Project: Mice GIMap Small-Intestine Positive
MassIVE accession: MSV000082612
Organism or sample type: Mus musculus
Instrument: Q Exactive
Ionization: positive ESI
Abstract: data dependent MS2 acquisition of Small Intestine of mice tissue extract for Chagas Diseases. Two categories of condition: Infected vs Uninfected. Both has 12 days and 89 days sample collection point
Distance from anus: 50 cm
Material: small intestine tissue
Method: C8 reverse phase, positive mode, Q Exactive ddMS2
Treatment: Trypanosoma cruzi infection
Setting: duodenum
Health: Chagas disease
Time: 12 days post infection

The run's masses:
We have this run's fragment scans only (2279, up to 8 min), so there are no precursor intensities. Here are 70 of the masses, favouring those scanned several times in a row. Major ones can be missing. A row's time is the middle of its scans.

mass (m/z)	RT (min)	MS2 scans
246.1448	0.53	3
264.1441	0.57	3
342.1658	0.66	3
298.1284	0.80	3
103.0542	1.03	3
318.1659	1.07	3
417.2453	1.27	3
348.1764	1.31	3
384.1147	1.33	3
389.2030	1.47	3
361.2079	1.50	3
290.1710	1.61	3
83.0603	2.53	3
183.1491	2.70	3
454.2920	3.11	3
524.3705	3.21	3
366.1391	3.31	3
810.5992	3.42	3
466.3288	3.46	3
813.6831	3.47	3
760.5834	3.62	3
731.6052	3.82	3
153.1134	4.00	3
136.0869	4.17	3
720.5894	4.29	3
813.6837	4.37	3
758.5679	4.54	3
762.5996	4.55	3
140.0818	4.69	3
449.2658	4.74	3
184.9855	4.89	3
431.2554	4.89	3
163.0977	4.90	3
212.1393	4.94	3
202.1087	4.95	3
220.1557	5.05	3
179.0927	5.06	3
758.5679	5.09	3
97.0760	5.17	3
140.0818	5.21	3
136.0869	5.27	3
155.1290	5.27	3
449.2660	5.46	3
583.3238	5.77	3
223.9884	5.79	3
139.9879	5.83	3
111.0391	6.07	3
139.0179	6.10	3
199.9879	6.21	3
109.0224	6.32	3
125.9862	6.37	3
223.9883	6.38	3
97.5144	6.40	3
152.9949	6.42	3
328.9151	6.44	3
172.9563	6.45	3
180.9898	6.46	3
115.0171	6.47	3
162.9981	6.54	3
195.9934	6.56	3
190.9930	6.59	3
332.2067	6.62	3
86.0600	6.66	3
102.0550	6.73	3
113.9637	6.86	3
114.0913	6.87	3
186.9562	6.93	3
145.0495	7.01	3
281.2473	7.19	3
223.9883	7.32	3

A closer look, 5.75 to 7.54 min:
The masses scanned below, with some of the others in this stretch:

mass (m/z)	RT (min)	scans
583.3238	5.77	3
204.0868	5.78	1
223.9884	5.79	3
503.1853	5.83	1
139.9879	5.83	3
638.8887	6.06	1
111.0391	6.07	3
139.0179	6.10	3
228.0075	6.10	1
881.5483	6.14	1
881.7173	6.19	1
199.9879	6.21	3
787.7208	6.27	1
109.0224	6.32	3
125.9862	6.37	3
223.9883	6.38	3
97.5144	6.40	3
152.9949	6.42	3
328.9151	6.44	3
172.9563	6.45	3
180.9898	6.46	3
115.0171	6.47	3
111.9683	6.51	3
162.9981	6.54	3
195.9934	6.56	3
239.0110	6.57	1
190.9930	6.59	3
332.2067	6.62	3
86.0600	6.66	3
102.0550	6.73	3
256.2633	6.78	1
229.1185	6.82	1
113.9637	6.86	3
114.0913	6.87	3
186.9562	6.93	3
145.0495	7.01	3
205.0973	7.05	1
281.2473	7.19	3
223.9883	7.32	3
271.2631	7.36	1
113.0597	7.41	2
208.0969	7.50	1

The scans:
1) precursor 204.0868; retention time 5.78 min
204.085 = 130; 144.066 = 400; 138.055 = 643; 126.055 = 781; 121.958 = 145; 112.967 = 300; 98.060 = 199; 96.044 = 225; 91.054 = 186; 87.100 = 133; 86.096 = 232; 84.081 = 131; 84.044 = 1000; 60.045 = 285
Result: Likely N-acetylglucosamine, CC(=O)NC1C(O)OC(CO)C(O)C1O or a close isomer (C8H15NO6, [M+H-H2O]+). A better scan would help confirm this.
Candidates for C8H15NO6 [M+H-H2O]+, with the chance of each: N-acetylglucosamine, CC(=O)NC1C(O)OC(CO)C(O)C1O (0.41); N-Acetyl-D-Mannosamine, CC(=O)NC(C=O)C(O)C(O)C(O)CO (0.04); none of these (0.55)
Peak formulas, by exact mass: m/z 204.085 C8H14NO5+ precursor; m/z 144.066 C6H10NO3+ (C2H4O2 lost); m/z 138.055 C7H8NO2+; m/z 126.055 C6H8NO2+ (C2H6O3 lost); m/z 98.060 C5H8NO+; m/z 96.044 C5H6NO+; m/z 91.054 C7H7+; m/z 86.096 C5H12N+; m/z 84.081 C5H10N+; m/z 84.044 C4H6NO+; m/z 60.045 C2H6NO+

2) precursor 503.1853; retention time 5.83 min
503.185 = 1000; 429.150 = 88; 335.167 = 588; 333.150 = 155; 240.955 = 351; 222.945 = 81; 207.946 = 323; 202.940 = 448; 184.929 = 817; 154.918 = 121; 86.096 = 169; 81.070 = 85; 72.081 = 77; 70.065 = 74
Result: By mass alone: 86.096 C5H12N+, 81.070 C6H9+, 72.081 C4H10N+, 70.065 C4H8N+. Possible markers: 86.096 (leucine or isoleucine immonium). No confident formula. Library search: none.

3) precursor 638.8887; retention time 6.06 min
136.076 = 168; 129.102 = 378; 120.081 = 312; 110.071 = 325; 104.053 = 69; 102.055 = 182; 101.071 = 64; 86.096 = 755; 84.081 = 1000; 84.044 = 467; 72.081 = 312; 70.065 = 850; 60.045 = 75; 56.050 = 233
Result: By mass alone: 136.076 C8H10NO+, 129.102 C6H13N2O+, 120.081 C8H10N+, 110.071 C5H8N3+, 102.055 C4H8NO2+, 101.071 C4H9N2O+, 86.096 C5H12N+, 84.081 C5H10N+, 84.044 C4H6NO+, 72.081 C4H10N+, 70.065 C4H8N+, 60.045 C2H6NO+, 56.050 C3H6N+. Possible markers: 136.076 (tyrosine immonium), 120.081 (phenylalanine immonium), 110.071 (histidine immonium). No confident formula. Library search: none.

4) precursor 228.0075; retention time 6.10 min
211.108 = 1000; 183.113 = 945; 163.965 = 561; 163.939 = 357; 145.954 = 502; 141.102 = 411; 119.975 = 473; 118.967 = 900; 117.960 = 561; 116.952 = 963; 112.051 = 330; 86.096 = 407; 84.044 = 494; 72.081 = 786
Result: Reads as inorganic or metal-containing ion.

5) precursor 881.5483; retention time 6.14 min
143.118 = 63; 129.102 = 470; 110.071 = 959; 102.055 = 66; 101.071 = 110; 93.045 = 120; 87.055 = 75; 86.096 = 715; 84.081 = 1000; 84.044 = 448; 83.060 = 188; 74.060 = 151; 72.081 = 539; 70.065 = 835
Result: By mass alone: 143.118 C7H15N2O+, 129.102 C6H13N2O+, 110.071 C5H8N3+, 102.055 C4H8NO2+, 101.071 C4H9N2O+, 93.045 C5H5N2+, 87.055 C3H7N2O+, 86.096 C5H12N+, 84.081 C5H10N+, 84.044 C4H6NO+, 83.060 C4H7N2+, 74.060 C3H8NO+, 72.081 C4H10N+, 70.065 C4H8N+. Possible markers: 110.071 (histidine immonium), 86.096 (leucine or isoleucine immonium), 84.081 (lysine or pipecolate immonium). No confident formula. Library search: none.

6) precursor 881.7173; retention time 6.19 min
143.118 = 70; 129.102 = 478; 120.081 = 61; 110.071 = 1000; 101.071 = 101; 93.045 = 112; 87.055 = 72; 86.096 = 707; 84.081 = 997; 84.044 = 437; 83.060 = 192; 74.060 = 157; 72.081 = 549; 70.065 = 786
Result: By mass alone: 143.118 C7H15N2O+, 129.102 C6H13N2O+, 120.081 C8H10N+, 110.071 C5H8N3+, 101.071 C4H9N2O+, 93.045 C5H5N2+, 87.055 C3H7N2O+, 86.096 C5H12N+, 84.081 C5H10N+, 84.044 C4H6NO+, 83.060 C4H7N2+, 74.060 C3H8NO+, 72.081 C4H10N+, 70.065 C4H8N+. Possible markers: 110.071 (histidine immonium), 86.096 (leucine or isoleucine immonium), 84.081 (lysine or pipecolate immonium). No confident formula. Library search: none.

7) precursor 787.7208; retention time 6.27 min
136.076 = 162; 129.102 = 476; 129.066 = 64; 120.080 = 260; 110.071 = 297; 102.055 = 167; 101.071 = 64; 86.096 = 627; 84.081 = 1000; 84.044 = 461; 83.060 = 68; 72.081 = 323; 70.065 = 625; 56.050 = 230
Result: By mass alone: 136.076 C8H10NO+, 129.102 C6H13N2O+, 129.066 C5H9N2O2+, 120.080 C8H10N+, 110.071 C5H8N3+, 102.055 C4H8NO2+, 101.071 C4H9N2O+, 86.096 C5H12N+, 84.081 C5H10N+, 84.044 C4H6NO+, 83.060 C4H7N2+, 72.081 C4H10N+, 70.065 C4H8N+, 56.050 C3H6N+. Possible markers: 136.076 (tyrosine immonium), 120.080 (phenylalanine immonium), 110.071 (histidine immonium). No confident formula. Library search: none.

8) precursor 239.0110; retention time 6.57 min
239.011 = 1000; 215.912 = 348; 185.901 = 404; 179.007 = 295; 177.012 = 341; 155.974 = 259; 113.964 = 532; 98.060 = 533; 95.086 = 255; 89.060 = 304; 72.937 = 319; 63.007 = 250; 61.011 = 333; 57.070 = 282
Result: Likely iron adduct ion: FeC8H11N2O3+.

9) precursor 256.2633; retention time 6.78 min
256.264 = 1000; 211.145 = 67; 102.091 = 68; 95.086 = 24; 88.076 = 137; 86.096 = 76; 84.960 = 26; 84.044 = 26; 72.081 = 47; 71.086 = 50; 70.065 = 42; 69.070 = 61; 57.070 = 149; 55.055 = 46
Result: Likely formula C16H33NO ([M+H]+, ion C16H34NO+).
Candidates for C16H33NO [M+H]+, with the chance of each: Palmitamide, CCCCCCCCCCCCCCCC(N)=O (0.48); none of these (0.52)
Peak formulas, by exact mass: m/z 256.264 C16H34NO+ precursor; m/z 102.091 C5H12NO+; m/z 95.086 C7H11+; m/z 88.076 C4H10NO+; m/z 86.096 C5H12N+; m/z 72.081 C4H10N+; m/z 71.086 C5H11+; m/z 70.065 C4H8N+; m/z 69.070 C5H9+; m/z 57.070 C4H9+; m/z 55.055 C4H7+

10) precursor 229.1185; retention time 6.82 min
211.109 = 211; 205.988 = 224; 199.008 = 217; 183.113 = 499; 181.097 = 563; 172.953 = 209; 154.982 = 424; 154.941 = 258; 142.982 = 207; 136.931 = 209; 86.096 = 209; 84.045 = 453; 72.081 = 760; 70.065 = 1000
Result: Likely formula C10H16N2O4 ([M+H]+, ion C10H17N2O4+). Class: Carboxylic acids and derivatives.
Candidates for C10H16N2O4 [M+H]+, with the chance of each: Pyroglutamylvaline, CC(C)C(NC(=O)C1CCC(=O)N1)C(=O)O (0.37); 2-[(5-oxopyrrolidine-2-carbonyl)amino]pentanoic acid, CCCC(NC(=O)C1CCC(=O)N1)C(=O)O (0.03); none of these (0.60)
Peak formulas, by exact mass: m/z 211.109 C10H15N2O3+ (H2O lost); m/z 183.113 C9H15N2O2+ (CH2O2 lost); m/z 181.097 C9H13N2O2+ (CH4O2 lost); m/z 86.096 C5H12N+; m/z 84.045 C4H6NO+; m/z 72.081 C4H10N+; m/z 70.065 C4H8N+

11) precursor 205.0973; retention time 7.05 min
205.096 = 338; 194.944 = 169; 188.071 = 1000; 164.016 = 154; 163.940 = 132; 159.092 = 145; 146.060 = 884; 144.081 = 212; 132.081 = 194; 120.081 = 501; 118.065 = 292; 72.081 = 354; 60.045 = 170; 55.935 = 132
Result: Likely Tryptophan, NC(Cc1c[nH]c2ccccc12)C(=O)O or a close isomer (C11H12N2O2, [M+H]+).
Candidates for C11H12N2O2 [M+H]+, with the chance of each: Tryptophan, NC(Cc1c[nH]c2ccccc12)C(=O)O (0.44); none of these (0.56)
Peak formulas, by exact mass: m/z 205.096 C11H13N2O2+ precursor; m/z 188.071 C11H10NO2+ (NH3 lost); m/z 159.092 C10H11N2+ (CH2O2 lost); m/z 146.060 C9H8NO+ (C2H5NO lost); m/z 144.081 C10H10N+ (CH3NO2 lost); m/z 132.081 C9H10N+ (C2H3NO2 lost); m/z 120.081 C8H10N+ (C3H3NO2 lost); m/z 118.065 C8H8N+ (C3H5NO2 lost); m/z 60.045 C2H6NO+

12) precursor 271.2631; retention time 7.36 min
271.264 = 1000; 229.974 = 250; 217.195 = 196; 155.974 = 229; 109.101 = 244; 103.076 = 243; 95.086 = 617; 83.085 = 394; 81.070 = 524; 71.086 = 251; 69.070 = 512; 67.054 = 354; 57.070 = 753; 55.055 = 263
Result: By mass alone: 103.076 C5H11O2+, 83.085 C6H11+, 71.086 C5H11+, 69.070 C5H9+, 67.054 C5H7+, 57.070 C4H9+, 55.055 C4H7+. No confident formula. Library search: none.

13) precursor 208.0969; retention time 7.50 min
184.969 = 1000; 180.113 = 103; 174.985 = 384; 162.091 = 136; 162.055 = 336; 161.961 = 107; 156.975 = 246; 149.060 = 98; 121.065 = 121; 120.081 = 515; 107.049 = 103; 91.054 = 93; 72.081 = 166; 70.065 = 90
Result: Likely formula C11H13NO3 ([M+H]+, ion C11H14NO3+). Some main peaks are unassigned, so the spectrum may be mixed.

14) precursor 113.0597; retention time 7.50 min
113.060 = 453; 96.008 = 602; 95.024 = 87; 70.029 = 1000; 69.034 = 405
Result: Likely formula C6H8O2 ([M+H]+, ion C6H9O2+).

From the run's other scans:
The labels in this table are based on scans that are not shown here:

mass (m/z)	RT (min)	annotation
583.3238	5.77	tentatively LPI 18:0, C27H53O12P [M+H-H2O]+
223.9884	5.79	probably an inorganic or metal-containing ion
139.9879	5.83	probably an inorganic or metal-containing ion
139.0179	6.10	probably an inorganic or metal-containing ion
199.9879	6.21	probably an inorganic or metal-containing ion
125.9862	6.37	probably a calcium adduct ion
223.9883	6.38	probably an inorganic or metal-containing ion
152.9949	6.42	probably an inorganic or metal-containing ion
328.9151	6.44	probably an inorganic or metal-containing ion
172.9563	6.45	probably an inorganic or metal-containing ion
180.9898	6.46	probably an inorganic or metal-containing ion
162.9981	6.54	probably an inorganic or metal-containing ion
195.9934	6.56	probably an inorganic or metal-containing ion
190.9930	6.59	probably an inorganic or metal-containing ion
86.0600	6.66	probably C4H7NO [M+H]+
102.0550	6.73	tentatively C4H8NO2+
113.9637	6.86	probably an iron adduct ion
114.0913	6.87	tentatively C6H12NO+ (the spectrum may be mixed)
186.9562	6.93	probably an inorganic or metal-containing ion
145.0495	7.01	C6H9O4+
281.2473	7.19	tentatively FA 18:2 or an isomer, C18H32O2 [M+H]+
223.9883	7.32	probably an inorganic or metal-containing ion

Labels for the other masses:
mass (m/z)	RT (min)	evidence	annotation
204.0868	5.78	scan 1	likely N-acetylglucosamine or an isomer, C8H15NO6 [M+H-H2O]+
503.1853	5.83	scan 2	no label
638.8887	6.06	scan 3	no label
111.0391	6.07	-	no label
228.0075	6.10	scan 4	probably an inorganic or metal-containing ion
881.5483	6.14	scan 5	no label
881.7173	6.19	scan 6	no label
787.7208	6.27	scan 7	no label
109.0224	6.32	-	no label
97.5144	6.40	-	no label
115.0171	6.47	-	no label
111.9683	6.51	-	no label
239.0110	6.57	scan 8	probably an iron adduct ion
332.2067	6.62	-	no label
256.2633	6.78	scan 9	probably C16H33NO [M+H]+
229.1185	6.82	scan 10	probably C10H16N2O4 [M+H]+
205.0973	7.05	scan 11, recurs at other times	likely Tryptophan or an isomer, C11H12N2O2 [M+H]+ (perhaps background, or a peak's tail)
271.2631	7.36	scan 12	no label
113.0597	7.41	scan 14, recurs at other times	probably C6H8O2 [M+H]+ (perhaps background, or a peak's tail)
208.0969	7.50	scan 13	probably C11H13NO3 [M+H]+ (the spectrum may be mixed)